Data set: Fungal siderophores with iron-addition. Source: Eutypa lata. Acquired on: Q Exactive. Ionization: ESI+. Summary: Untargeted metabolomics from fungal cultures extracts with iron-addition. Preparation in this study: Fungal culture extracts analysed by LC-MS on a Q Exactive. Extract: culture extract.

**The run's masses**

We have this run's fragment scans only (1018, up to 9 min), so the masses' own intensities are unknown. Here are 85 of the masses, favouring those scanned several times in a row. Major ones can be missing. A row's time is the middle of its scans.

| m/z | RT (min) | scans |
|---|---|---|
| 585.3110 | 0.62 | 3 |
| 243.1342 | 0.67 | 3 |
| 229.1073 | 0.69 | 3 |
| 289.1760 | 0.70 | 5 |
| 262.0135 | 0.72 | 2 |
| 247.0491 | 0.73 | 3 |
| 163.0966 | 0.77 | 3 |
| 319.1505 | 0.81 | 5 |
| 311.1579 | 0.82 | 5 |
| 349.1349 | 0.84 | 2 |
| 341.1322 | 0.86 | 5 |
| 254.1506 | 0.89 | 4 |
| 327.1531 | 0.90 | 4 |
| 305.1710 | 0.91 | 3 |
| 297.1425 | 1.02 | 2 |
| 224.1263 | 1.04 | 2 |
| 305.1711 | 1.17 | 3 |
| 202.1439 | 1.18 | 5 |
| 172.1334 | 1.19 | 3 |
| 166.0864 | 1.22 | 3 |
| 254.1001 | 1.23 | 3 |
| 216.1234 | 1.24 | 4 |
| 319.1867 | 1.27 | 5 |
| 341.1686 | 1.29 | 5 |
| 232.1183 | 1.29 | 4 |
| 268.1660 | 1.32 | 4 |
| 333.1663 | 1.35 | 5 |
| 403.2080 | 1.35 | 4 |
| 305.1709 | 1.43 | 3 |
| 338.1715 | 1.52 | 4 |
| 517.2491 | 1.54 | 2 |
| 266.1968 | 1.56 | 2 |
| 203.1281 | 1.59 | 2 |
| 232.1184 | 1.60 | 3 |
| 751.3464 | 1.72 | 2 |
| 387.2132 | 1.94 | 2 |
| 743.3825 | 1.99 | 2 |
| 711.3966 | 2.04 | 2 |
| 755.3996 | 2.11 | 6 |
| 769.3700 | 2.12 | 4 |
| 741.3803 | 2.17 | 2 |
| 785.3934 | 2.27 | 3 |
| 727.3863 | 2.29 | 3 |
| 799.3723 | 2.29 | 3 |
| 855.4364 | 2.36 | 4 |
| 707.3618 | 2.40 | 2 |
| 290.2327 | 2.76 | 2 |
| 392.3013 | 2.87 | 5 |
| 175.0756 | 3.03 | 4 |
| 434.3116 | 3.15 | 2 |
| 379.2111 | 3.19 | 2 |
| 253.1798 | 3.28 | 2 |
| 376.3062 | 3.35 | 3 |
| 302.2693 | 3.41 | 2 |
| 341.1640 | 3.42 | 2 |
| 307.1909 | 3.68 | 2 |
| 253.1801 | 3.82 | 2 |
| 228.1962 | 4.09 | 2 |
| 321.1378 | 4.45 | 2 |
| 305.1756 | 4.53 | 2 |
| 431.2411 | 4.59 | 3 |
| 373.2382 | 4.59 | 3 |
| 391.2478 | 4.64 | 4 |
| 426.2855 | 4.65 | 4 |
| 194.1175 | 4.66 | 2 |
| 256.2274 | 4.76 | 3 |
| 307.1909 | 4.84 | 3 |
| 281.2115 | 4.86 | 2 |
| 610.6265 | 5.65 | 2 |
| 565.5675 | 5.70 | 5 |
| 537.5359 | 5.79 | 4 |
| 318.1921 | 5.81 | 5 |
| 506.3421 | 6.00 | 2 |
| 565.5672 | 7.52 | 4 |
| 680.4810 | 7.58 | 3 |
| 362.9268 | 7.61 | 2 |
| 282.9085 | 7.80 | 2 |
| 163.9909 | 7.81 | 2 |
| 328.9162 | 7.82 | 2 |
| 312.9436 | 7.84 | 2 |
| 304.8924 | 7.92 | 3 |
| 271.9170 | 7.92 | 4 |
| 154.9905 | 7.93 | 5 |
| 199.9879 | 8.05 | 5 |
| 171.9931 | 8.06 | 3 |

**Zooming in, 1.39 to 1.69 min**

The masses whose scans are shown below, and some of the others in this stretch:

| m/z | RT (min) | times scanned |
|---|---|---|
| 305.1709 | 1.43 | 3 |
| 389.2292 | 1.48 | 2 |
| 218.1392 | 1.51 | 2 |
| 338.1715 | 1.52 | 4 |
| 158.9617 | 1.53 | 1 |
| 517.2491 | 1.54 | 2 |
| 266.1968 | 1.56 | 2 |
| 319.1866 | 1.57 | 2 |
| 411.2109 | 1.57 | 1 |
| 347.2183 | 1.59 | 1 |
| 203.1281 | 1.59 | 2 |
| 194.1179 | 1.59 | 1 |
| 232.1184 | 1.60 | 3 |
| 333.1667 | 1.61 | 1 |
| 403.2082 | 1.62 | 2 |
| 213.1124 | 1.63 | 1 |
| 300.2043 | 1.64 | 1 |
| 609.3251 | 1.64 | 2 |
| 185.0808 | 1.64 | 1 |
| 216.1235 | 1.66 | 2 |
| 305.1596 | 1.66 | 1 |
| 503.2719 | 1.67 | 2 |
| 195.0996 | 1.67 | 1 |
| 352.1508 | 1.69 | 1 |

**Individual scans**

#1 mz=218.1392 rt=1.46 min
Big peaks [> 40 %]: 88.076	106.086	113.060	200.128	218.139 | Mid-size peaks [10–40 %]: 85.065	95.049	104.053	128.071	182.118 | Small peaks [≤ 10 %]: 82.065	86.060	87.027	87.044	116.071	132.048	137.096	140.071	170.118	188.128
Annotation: Ion formula C10H20NO4+; adduct and structure open.
Peak formulas, by exact mass:
- 218.139 C10H20NO4+ precursor
- 200.128 C10H18NO3+ (H2O lost)
- 188.128 C9H18NO3+ (CH2O lost)
- 182.118 C10H16NO2+ (2 H2O lost)
- 170.118 C9H16NO2+ (CH4O2 lost)
- 128.071 C6H10NO2+ (C4H10O2 lost)
- 113.060 C6H9O2+
- 106.086 C4H12NO2+
- 95.049 C6H7O+
- 88.076 C4H10NO+
- 85.065 C5H9O+

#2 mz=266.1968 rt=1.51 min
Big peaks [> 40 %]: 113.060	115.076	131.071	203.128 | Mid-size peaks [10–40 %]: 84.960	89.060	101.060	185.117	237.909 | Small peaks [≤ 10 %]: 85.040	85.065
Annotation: Ion formula probably C12H28NO5+.
Peak formulas, by exact mass:
- 203.128 C10H19O4+
- 185.117 C10H17O3+
- 131.071 C6H11O3+
- 115.076 C6H11O2+
- 113.060 C6H9O2+
- 101.060 C5H9O2+
- 89.060 C4H9O2+
- 85.065 C5H9O+

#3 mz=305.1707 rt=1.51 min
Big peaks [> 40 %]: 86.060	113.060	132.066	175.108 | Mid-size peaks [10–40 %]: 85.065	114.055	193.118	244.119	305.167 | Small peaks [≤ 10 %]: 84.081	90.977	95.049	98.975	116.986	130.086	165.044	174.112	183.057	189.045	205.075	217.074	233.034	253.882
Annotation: Ion formula probably C13H25N2O6+.
Candidates for C13H24N2O6 [M+H]+, with the chance of each:
- CC(=CC(=O)N(O)CCCC(C(=O)O)[N+](C)(C)[O-])CCO (in silico): 0.19
- none of these: 0.81
Peak formulas, by exact mass:
- 244.119 C11H18NO5+ (C2H7NO lost)
- 193.118 C7H17N2O4+
- 175.108 C7H15N2O3+
- 132.066 C5H10NO3+
- 114.055 C5H8NO2+
- 113.060 C6H9O2+
- 95.049 C6H7O+
- 86.060 C4H8NO+
- 85.065 C5H9O+

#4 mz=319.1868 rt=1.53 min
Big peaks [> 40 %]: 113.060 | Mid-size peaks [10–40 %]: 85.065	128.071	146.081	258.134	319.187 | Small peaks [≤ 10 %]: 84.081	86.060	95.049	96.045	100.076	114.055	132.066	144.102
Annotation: Ion formula probably C14H27N2O6+.
Peak formulas, by exact mass:
- 319.187 C14H27N2O6+ precursor
- 258.134 C12H20NO5+ (C2H7NO lost)
- 146.081 C6H12NO3+
- 132.066 C5H10NO3+
- 128.071 C6H10NO2+
- 114.055 C5H8NO2+
- 113.060 C6H9O2+
- 95.049 C6H7O+
- 86.060 C4H8NO+
- 85.065 C5H9O+

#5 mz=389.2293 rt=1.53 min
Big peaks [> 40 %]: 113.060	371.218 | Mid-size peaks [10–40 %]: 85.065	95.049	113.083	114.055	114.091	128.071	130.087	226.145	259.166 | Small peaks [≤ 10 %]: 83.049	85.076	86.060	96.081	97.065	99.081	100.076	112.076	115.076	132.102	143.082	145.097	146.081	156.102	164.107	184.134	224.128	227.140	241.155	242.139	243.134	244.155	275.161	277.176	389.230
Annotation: Ion formula probably C18H33N2O7+.
Peak formulas, by exact mass:
- 389.230 C18H33N2O7+ precursor
- 371.218 C18H31N2O6+ (H2O lost)
- 277.176 C12H25N2O5+
- 259.166 C12H23N2O4+
- 244.155 C12H22NO4+
- 242.139 C12H20NO4+
- 241.155 C12H21N2O3+
- 226.145 C12H20NO3+
- 224.128 C12H18NO3+
- 146.081 C6H12NO3+
- 145.097 C6H13N2O2+
- 143.082 C6H11N2O2+
- 130.087 C6H12NO2+
- 128.071 C6H10NO2+
- 115.076 C6H11O2+
- 114.091 C6H12NO+
- 114.055 C5H8NO2+
- 113.060 C6H9O2+
- 112.076 C6H10NO+
- 99.081 C6H11O+
- 97.065 C6H9O+
- 95.049 C6H7O+
- 86.060 C4H8NO+
- 85.076 C4H9N2+
- 85.065 C5H9O+

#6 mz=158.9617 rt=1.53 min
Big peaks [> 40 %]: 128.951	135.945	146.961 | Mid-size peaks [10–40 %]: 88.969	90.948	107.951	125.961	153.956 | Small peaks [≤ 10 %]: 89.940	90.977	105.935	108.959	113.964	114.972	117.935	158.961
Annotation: Reads as salt cluster ion.

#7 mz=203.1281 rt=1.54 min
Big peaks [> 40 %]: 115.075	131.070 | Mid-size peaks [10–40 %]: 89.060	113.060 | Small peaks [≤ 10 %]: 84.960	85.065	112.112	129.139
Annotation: Ion formula C10H19O4+; adduct and structure open.
Peak formulas, by exact mass:
- 131.070 C6H11O3+ (C4H8O lost)
- 115.075 C6H11O2+ (C4H8O2 lost)
- 113.060 C6H9O2+ (C4H10O2 lost)
- 89.060 C4H9O2+

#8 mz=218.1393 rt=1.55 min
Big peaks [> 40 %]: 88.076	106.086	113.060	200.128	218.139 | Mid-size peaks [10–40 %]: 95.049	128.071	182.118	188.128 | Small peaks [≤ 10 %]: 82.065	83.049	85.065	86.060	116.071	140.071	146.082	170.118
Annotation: Ion formula C10H20NO4+; adduct and structure open.
Peak formulas, by exact mass:
- 218.139 C10H20NO4+ precursor
- 200.128 C10H18NO3+ (H2O lost)
- 188.128 C9H18NO3+ (CH2O lost)
- 182.118 C10H16NO2+ (2 H2O lost)
- 170.118 C9H16NO2+ (CH4O2 lost)
- 140.071 C7H10NO2+
- 128.071 C6H10NO2+ (C4H10O2 lost)
- 113.060 C6H9O2+
- 106.086 C4H12NO2+
- 95.049 C6H7O+
- 88.076 C4H10NO+
- 86.060 C4H8NO+

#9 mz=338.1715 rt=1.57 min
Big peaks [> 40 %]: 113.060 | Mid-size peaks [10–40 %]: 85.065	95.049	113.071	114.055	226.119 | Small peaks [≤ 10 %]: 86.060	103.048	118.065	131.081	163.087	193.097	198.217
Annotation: Ion formula probably C16H24N3O5+.
Peak formulas, by exact mass:
- 226.119 C10H16N3O3+
- 193.097 C10H13N2O2+
- 163.087 C9H11N2O+
- 131.081 C5H11N2O2+
- 114.055 C5H8NO2+
- 113.071 C5H9N2O+
- 113.060 C6H9O2+
- 95.049 C6H7O+
- 85.065 C5H9O+

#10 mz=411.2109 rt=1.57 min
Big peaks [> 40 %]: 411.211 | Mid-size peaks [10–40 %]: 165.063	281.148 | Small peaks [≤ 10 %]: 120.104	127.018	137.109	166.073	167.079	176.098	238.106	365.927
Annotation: Not annotated.

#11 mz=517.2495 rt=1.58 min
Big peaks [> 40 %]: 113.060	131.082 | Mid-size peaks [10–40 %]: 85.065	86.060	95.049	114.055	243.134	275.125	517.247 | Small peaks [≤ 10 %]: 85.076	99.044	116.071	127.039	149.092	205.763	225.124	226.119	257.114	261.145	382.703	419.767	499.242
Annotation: Tentative formulas, best first: C22H37N4O10+ 0.10. Small ions: 149.092 C5H13N2O3+, 131.082 C5H11N2O2+, 127.039 C6H7O3+, 116.071 C5H10NO2+, 114.055 C5H8NO2+, 113.060 C6H9O2+, 99.044 C5H7O2+, 95.049 C6H7O+, 86.060 C4H8NO+, 85.076 C4H9N2+, 85.065 C5H9O+.

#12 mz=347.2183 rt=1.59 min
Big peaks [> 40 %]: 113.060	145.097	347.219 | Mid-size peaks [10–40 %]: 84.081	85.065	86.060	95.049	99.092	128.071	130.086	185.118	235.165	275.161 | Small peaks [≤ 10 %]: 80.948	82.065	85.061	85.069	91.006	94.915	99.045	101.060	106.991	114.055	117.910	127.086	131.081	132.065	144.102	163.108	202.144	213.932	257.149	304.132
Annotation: Likely formula C16H30N2O6 ([M+H]+, ion C16H31N2O6+). Class: Carboxylic acids and derivatives.
Peak formulas, by exact mass:
- 347.219 C16H31N2O6+ precursor
- 275.161 C12H23N2O5+ (C4H8O lost)
- 235.165 C10H23N2O4+
- 202.144 C10H20NO3+
- 185.118 C10H17O3+
- 163.108 C6H15N2O3+
- 145.097 C6H13N2O2+
- 132.065 C5H10NO3+
- 130.086 C6H12NO2+
- 128.071 C6H10NO2+
- 127.086 C6H11N2O+
- 114.055 C5H8NO2+
- 113.060 C6H9O2+
- 101.060 C5H9O2+
- 99.092 C5H11N2+
- 95.049 C6H7O+
- 86.060 C4H8NO+
- 85.065 C5H9O+
- 84.081 C5H10N+

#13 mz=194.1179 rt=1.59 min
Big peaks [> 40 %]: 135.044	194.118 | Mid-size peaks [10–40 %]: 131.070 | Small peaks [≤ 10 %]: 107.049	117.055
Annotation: Ion formula C11H16NO2+; adduct and structure open.
Peak formulas, by exact mass:
- 194.118 C11H16NO2+ precursor
- 135.044 C8H7O2+ (C3H9N lost)
- 107.049 C7H7O+ (C4H9NO lost)

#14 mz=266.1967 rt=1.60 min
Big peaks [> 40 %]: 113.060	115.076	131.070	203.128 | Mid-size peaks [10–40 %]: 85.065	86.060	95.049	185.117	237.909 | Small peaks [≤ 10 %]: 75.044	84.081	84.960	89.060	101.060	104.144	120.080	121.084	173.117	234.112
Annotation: Ion formula probably C12H28NO5+.
Peak formulas, by exact mass:
- 203.128 C10H19O4+
- 185.117 C10H17O3+
- 173.117 C9H17O3+
- 131.070 C6H11O3+
- 115.076 C6H11O2+
- 113.060 C6H9O2+
- 101.060 C5H9O2+
- 95.049 C6H7O+
- 89.060 C4H9O2+
- 85.065 C5H9O+

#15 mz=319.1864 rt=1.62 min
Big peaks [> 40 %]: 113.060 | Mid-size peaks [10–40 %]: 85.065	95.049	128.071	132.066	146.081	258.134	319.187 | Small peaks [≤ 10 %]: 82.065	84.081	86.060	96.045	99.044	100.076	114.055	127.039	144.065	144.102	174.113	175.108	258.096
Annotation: Ion formula probably C14H27N2O6+.
Peak formulas, by exact mass:
- 319.187 C14H27N2O6+ precursor
- 258.134 C12H20NO5+ (C2H7NO lost)
- 146.081 C6H12NO3+
- 132.066 C5H10NO3+
- 128.071 C6H10NO2+
- 127.039 C6H7O3+
- 114.055 C5H8NO2+
- 113.060 C6H9O2+
- 95.049 C6H7O+
- 86.060 C4H8NO+
- 85.065 C5H9O+

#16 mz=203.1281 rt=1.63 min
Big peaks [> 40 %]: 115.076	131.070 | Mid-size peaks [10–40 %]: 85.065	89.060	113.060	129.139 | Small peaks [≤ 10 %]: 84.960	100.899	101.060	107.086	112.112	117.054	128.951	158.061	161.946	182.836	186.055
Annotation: Ion formula C10H19O4+; adduct and structure open.
Peak formulas, by exact mass:
- 131.070 C6H11O3+ (C4H8O lost)
- 115.076 C6H11O2+ (C4H8O2 lost)
- 113.060 C6H9O2+ (C4H10O2 lost)
- 101.060 C5H9O2+
- 89.060 C4H9O2+
- 85.065 C5H9O+

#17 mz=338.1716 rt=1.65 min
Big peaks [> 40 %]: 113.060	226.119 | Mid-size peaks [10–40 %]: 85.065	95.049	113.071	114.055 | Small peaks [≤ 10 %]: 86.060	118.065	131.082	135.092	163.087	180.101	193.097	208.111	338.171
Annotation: Ion formula probably C16H24N3O5+.
Peak formulas, by exact mass:
- 338.171 C16H24N3O5+ precursor
- 226.119 C10H16N3O3+
- 163.087 C9H11N2O+
- 131.082 C5H11N2O2+
- 118.065 C8H8N+
- 114.055 C5H8NO2+
- 113.071 C5H9N2O+
- 113.060 C6H9O2+
- 95.049 C6H7O+
- 86.060 C4H8NO+
- 85.065 C5H9O+

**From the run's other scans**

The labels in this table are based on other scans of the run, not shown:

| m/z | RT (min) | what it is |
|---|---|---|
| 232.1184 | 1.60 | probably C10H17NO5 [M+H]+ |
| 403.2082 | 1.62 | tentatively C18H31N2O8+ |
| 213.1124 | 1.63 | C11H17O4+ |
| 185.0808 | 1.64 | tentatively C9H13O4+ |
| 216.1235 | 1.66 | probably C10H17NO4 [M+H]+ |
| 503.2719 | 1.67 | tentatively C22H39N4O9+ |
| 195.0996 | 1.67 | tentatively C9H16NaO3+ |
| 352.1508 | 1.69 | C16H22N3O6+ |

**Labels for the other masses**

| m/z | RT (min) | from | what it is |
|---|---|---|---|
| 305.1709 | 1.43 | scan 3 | tentatively C13H25N2O6+ |
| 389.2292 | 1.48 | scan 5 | tentatively C18H33N2O7+ |
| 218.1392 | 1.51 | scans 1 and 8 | C10H20NO4+ |
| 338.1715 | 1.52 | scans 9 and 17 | tentatively C16H24N3O5+ |
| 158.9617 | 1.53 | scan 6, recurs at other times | probably a salt cluster ion (perhaps background, or a peak's tail) |
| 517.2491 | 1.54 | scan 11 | unassigned |
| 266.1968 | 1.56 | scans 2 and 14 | tentatively C12H28NO5+ |
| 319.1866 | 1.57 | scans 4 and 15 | tentatively C14H27N2O6+ |
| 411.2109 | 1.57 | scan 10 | unassigned |
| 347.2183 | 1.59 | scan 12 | probably C16H30N2O6 [M+H]+ |
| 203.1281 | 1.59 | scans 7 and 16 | C10H19O4+ |
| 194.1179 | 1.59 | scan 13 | C11H16NO2+ |
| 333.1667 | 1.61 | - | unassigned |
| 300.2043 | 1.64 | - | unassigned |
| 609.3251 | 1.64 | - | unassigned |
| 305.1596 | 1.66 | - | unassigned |